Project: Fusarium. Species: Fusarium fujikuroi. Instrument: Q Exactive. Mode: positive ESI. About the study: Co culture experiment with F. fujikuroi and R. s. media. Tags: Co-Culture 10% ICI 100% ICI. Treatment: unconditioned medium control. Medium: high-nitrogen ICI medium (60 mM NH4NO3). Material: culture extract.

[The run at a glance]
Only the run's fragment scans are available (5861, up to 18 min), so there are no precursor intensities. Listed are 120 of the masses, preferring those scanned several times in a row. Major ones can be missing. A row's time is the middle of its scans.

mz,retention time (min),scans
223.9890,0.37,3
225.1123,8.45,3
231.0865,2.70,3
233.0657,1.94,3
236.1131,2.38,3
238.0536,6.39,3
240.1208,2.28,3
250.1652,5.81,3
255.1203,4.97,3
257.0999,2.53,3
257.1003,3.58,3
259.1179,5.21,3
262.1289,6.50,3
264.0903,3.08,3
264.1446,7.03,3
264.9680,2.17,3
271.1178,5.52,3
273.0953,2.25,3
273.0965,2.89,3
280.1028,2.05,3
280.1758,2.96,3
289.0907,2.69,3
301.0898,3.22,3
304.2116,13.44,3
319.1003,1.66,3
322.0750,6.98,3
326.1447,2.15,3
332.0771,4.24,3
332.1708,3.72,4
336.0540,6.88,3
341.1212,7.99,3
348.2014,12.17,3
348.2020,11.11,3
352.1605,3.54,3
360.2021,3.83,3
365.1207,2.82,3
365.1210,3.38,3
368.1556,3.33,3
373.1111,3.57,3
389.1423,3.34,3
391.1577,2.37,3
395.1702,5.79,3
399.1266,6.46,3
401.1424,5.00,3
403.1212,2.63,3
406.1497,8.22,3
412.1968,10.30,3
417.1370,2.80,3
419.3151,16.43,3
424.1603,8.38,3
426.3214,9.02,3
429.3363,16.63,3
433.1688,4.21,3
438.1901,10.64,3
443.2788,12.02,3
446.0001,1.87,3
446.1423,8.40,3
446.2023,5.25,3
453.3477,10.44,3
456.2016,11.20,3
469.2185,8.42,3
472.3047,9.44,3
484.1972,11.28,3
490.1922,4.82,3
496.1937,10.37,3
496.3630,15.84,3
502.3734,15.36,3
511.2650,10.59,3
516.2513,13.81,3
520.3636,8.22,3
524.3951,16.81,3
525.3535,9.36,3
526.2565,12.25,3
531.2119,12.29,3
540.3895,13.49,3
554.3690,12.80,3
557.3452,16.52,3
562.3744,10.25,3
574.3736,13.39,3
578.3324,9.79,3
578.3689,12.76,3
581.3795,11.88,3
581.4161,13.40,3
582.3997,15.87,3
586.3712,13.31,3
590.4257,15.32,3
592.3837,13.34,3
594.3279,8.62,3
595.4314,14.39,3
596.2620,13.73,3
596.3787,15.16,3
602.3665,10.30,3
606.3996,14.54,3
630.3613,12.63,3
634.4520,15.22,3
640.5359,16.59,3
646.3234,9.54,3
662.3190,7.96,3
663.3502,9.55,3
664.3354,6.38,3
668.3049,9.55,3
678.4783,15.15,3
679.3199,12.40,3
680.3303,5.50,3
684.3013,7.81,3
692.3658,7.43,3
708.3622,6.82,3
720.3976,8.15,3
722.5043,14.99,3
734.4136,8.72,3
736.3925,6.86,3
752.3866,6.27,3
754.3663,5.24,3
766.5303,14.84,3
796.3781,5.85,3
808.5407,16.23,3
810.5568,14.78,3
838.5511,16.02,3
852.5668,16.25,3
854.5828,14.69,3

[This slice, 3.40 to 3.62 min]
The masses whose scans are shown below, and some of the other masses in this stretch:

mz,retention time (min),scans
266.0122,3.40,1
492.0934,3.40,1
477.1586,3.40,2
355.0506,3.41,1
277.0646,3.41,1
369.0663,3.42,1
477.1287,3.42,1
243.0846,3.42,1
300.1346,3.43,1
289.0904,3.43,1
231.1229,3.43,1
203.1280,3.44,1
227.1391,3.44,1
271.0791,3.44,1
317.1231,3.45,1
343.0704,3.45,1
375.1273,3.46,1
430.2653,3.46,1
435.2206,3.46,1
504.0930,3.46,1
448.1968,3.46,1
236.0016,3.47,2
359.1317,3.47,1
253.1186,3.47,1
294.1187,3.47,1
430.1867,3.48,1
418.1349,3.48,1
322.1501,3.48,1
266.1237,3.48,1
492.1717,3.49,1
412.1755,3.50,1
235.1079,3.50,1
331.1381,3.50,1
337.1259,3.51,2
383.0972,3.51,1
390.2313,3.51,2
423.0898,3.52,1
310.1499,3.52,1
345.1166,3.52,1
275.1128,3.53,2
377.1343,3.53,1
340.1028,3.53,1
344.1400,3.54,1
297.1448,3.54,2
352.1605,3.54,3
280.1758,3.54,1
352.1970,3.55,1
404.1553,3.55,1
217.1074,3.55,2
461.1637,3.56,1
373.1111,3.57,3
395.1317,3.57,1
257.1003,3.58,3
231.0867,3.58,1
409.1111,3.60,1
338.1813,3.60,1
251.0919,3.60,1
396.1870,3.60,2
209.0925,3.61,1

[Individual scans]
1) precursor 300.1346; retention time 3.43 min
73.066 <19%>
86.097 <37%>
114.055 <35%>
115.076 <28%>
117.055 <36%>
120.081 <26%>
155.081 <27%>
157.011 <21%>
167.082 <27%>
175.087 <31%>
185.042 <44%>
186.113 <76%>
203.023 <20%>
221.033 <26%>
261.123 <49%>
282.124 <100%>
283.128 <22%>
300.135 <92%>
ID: C16H18N3O3+; most likely C16H17N3O3 as [M+H]+. No structure assigned. Estimated probability 0.74.
Ranked candidates for C16H17N3O3 [M+H]+: 43% O=C1C2CC3(O)c4ccccc4NC3N2C(=O)C2CCCN12; 57% other

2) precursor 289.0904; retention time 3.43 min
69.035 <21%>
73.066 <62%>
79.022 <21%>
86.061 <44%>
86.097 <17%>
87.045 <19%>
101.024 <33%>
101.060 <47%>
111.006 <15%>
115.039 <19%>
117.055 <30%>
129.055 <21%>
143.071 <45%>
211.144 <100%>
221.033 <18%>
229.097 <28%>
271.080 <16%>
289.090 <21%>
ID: By mass alone: 117.055 C5H9O3+, 101.060 C5H9O2+, 101.024 C4H5O3+, 86.061 C4H8NO+, 73.066 C4H9O+. No confident formula. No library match.

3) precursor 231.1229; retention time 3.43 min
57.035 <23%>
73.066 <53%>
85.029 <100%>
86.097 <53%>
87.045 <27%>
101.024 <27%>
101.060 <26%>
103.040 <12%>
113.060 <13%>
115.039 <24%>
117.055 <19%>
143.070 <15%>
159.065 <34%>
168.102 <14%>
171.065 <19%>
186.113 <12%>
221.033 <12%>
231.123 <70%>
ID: By mass alone: 101.024 C4H5O3+, 87.045 C4H7O2+, 86.097 C5H12N+, 85.029 C4H5O2+, 73.066 C4H9O+. Commonly read as 86.097 (leucine or isoleucine immonium), though other structures fit. No confident formula. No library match.

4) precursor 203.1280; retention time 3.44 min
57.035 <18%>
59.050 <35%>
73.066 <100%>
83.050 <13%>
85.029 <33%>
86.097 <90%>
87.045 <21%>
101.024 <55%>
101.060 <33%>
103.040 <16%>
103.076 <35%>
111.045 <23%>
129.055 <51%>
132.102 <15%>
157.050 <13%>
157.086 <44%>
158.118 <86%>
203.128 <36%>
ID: Losses from the precursor: C2H6O to 157.086. By mass alone: 129.055 C6H9O3+, 103.076 C5H11O2+, 101.024 C4H5O3+, 86.097 C5H12N+, 73.066 C4H9O+. Commonly read as 86.097 (leucine or isoleucine immonium), though other structures fit. No confident formula. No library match.

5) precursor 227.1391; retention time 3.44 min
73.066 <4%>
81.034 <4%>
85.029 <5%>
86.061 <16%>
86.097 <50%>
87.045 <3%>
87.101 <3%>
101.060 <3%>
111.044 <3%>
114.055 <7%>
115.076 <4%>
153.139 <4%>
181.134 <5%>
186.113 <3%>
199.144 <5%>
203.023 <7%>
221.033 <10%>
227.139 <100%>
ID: C11H19N2O3+; most likely C11H18N2O3 as [M+H]+. No structure assigned. Estimated probability 0.95. Class: Carboxylic acids and derivatives.
Ranked candidates for C11H18N2O3 [M+H]+: 6% CCC(C)C1NC(=O)C2C(O)CCN2C1=O; 4% CC(C)CC1NC(=O)C2C(O)CCN2C1=O; 90% other

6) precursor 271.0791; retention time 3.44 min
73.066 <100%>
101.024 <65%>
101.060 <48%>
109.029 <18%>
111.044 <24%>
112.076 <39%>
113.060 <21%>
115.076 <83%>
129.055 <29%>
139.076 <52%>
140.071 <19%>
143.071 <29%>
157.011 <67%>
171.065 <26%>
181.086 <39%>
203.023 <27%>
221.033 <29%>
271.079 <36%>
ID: By mass alone: 115.076 C6H11O2+, 112.076 C6H10NO+, 101.060 C5H9O2+, 101.024 C4H5O3+, 73.066 C4H9O+. No confident formula. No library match.

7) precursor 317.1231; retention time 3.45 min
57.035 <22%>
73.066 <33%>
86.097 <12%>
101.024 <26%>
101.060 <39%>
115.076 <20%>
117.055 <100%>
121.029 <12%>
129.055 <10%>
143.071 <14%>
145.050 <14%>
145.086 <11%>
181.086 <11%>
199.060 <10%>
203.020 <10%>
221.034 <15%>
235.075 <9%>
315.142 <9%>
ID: By mass alone: 117.055 C5H9O3+, 115.076 C6H11O2+, 101.060 C5H9O2+, 101.024 C4H5O3+, 73.066 C4H9O+. No confident formula. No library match.

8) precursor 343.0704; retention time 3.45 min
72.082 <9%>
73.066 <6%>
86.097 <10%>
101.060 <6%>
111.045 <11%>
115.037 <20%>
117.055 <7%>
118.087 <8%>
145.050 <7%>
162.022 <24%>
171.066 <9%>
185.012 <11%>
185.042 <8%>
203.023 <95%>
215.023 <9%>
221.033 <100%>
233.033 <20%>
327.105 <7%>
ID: By mass alone: 118.087 C5H12NO2+, 117.055 C5H9O3+, 111.045 C6H7O2+, 101.060 C5H9O2+, 86.097 C5H12N+. Candidate ion formulas, none certain: C12H15N4O6S+, score 0.46. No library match.

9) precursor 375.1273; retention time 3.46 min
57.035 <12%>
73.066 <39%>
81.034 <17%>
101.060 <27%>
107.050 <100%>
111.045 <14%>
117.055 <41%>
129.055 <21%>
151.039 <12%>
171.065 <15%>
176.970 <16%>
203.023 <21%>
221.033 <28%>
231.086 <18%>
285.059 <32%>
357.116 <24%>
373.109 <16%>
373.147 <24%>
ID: By mass alone: 129.055 C6H9O3+, 117.055 C5H9O3+, 107.050 C7H7O+, 101.060 C5H9O2+, 73.066 C4H9O+. Candidate ion formulas, none certain: C14H24NaO10+, score 0.23. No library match.

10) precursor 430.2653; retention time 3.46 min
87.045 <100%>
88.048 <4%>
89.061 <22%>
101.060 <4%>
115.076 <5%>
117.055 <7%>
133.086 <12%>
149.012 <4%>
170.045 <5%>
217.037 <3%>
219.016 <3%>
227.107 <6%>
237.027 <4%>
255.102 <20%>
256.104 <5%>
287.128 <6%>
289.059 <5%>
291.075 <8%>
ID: By mass alone: 133.086 C6H13O3+, 117.055 C5H9O3+, 115.076 C6H11O2+, 89.061 C4H9O2+, 87.045 C4H7O2+. Commonly read as 89.061 (polyethylene glycol unit), though other structures fit. Candidate ion formulas, none certain: C18H40NO10+, score 0.10. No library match.

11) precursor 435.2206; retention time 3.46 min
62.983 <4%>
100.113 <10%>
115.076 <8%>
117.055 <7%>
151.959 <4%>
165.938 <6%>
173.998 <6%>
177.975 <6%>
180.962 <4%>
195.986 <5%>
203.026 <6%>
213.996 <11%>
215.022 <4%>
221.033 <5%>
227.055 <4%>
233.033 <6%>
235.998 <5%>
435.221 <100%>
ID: By mass alone: 117.055 C5H9O3+, 115.076 C6H11O2+, 100.113 C6H14N+. No confident formula. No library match.

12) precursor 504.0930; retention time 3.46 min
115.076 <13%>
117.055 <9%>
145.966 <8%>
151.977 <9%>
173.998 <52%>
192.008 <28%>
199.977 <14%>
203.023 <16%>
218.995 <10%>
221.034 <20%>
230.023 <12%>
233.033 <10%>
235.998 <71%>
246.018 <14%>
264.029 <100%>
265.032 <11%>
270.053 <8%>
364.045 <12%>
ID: By mass alone: 117.055 C5H9O3+, 115.076 C6H11O2+. No confident formula. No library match.

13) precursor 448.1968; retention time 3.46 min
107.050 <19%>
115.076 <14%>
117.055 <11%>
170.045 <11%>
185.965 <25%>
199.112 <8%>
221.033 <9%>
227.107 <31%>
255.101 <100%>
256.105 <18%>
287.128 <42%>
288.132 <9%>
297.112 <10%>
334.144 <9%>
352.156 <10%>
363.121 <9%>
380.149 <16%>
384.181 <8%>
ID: By mass alone: 117.055 C5H9O3+, 115.076 C6H11O2+, 107.050 C7H7O+. No confident formula. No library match.

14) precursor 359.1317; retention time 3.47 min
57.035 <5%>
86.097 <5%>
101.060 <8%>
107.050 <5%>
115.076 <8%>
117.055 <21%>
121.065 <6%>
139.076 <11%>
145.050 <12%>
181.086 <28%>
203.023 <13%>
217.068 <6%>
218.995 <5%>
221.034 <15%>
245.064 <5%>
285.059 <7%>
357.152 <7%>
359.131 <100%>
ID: By mass alone: 121.065 C8H9O+, 117.055 C5H9O3+, 115.076 C6H11O2+, 107.050 C7H7O+, 101.060 C5H9O2+. No confident formula. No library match.

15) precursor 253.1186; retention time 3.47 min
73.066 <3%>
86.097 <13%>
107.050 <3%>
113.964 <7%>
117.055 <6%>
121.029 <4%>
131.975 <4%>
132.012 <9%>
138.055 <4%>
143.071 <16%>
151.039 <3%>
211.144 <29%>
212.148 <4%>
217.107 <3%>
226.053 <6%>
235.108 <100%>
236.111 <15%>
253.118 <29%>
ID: By mass alone: 117.055 C5H9O3+, 86.097 C5H12N+. Candidate ion formulas, none certain: C12H17N2O4+, score 0.89. If right, neutral C12H16N2O4, [M+H]+. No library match.

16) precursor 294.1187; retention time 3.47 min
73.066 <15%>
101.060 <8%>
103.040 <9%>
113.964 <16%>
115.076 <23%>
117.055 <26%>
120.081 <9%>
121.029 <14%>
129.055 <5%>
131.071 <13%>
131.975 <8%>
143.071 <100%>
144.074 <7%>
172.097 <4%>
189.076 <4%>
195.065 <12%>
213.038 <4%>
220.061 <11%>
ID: Best ion formula, uncertain: C11H20NO8+. This spectrum alone may not be enough to confirm it. Estimated probability 0.64.

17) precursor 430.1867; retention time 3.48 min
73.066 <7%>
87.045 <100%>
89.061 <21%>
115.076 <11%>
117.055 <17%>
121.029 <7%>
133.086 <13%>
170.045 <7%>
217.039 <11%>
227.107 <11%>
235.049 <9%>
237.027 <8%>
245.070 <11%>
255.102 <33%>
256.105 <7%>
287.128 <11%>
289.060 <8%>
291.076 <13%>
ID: C23H28NO7+; most likely C23H27NO7 as [M+H]+. No structure assigned. This scan alone may not settle the call. Estimated probability 0.73.

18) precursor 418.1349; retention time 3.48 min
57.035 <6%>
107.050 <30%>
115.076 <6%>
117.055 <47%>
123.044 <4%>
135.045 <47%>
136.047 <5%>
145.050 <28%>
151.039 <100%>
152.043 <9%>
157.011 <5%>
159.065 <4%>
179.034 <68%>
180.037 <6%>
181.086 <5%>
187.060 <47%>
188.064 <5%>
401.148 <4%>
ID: By mass alone: 117.055 C5H9O3+, 115.076 C6H11O2+, 107.050 C7H7O+. No confident formula. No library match.

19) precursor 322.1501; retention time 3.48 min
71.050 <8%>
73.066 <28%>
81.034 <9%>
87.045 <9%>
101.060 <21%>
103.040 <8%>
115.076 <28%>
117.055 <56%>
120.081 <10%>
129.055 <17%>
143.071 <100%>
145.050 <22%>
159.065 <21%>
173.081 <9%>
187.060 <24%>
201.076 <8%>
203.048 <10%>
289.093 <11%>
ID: Best ion formula, uncertain: C13H24NO8+. Estimated probability 0.67.

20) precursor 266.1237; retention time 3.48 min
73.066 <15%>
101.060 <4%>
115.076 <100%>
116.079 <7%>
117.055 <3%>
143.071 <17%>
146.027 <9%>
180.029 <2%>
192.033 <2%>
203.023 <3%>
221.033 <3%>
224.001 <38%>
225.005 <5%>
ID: Best ion formula, uncertain: C10H20NO7+. Estimated probability 0.53.

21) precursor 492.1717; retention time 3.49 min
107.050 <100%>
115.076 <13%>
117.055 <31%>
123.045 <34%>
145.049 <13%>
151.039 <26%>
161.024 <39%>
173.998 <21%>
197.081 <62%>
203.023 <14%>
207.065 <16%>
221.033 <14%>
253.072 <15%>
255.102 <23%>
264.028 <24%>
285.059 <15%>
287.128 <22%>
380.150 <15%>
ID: By mass alone: 123.045 C7H7O2+, 117.055 C5H9O3+, 115.076 C6H11O2+, 107.050 C7H7O+. No confident formula. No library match.

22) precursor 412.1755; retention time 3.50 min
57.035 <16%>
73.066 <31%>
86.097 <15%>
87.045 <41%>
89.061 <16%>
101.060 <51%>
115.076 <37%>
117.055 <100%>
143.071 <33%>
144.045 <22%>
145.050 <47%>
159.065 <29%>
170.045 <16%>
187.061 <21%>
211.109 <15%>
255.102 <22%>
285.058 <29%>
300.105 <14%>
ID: Elutes with scan 17, and together they fit one molecule, C23H27NO7, as [M+H]+ there and [M+H-H2O]+ here. That would make the ion C23H26NO6+.

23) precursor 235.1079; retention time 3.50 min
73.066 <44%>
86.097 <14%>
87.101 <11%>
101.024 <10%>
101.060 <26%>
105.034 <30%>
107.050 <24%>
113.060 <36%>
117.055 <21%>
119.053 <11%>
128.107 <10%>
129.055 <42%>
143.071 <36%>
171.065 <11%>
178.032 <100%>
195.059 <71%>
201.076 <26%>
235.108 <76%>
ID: By mass alone: 129.055 C6H9O3+, 117.055 C5H9O3+, 113.060 C6H9O2+, 107.050 C7H7O+, 101.060 C5H9O2+. No confident formula. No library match.

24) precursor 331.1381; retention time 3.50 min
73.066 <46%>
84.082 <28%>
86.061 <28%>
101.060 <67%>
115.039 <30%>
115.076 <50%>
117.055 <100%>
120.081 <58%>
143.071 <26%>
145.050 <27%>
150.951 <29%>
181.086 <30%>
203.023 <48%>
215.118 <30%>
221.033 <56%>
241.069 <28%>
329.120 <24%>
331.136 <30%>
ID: By mass alone: 120.081 C8H10N+, 117.055 C5H9O3+, 115.076 C6H11O2+, 101.060 C5H9O2+, 73.066 C4H9O+. Commonly read as 120.081 (phenylalanine immonium), though other structures fit. No confident formula. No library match.

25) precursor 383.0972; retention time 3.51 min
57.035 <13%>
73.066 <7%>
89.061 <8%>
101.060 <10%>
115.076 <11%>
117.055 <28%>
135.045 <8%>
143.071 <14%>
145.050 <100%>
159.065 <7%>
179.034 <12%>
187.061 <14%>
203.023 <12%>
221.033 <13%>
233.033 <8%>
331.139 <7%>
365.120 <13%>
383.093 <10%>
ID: Best ion formula, uncertain: C17H19O10+. Estimated probability 0.59.

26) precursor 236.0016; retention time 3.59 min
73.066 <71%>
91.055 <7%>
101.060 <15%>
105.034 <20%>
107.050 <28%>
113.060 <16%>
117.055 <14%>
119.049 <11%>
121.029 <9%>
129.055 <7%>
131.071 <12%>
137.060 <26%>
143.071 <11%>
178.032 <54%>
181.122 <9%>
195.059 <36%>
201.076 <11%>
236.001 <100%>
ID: No confident formula. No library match.

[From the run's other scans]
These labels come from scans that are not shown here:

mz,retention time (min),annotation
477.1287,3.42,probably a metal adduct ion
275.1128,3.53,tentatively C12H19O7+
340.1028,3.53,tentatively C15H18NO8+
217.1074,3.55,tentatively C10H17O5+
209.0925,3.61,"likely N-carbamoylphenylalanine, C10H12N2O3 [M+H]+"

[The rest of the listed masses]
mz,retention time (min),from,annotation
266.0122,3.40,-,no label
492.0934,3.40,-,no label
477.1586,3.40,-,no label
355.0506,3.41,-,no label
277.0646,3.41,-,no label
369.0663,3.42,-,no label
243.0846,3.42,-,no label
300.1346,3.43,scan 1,probably C16H17N3O3 [M+H]+
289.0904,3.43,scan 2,no label
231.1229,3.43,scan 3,no label
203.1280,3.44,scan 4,no label
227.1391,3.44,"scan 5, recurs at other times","probably C11H18N2O3 [M+H]+ (perhaps background, or a peak's tail)"
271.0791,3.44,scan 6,no label
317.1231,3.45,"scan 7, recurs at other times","no label (perhaps background, or a peak's tail)"
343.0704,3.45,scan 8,no label
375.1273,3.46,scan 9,no label
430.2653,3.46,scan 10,no label
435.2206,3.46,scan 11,no label
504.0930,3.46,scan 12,no label
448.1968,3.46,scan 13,no label
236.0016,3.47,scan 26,no label
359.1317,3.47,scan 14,no label
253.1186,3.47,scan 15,no label
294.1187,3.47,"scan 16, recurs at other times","tentatively C11H20NO8+ (perhaps background, or a peak's tail)"
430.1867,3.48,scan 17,probably C23H27NO7 [M+H]+
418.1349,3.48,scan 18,no label
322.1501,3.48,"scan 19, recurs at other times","tentatively C13H24NO8+ (perhaps background, or a peak's tail)"
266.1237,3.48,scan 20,tentatively C10H20NO7+
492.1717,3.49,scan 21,no label
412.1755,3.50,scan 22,tentatively C23H26NO6+
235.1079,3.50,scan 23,no label
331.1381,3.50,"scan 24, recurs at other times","no label (perhaps background, or a peak's tail)"
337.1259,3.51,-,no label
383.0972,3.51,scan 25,tentatively C17H19O10+
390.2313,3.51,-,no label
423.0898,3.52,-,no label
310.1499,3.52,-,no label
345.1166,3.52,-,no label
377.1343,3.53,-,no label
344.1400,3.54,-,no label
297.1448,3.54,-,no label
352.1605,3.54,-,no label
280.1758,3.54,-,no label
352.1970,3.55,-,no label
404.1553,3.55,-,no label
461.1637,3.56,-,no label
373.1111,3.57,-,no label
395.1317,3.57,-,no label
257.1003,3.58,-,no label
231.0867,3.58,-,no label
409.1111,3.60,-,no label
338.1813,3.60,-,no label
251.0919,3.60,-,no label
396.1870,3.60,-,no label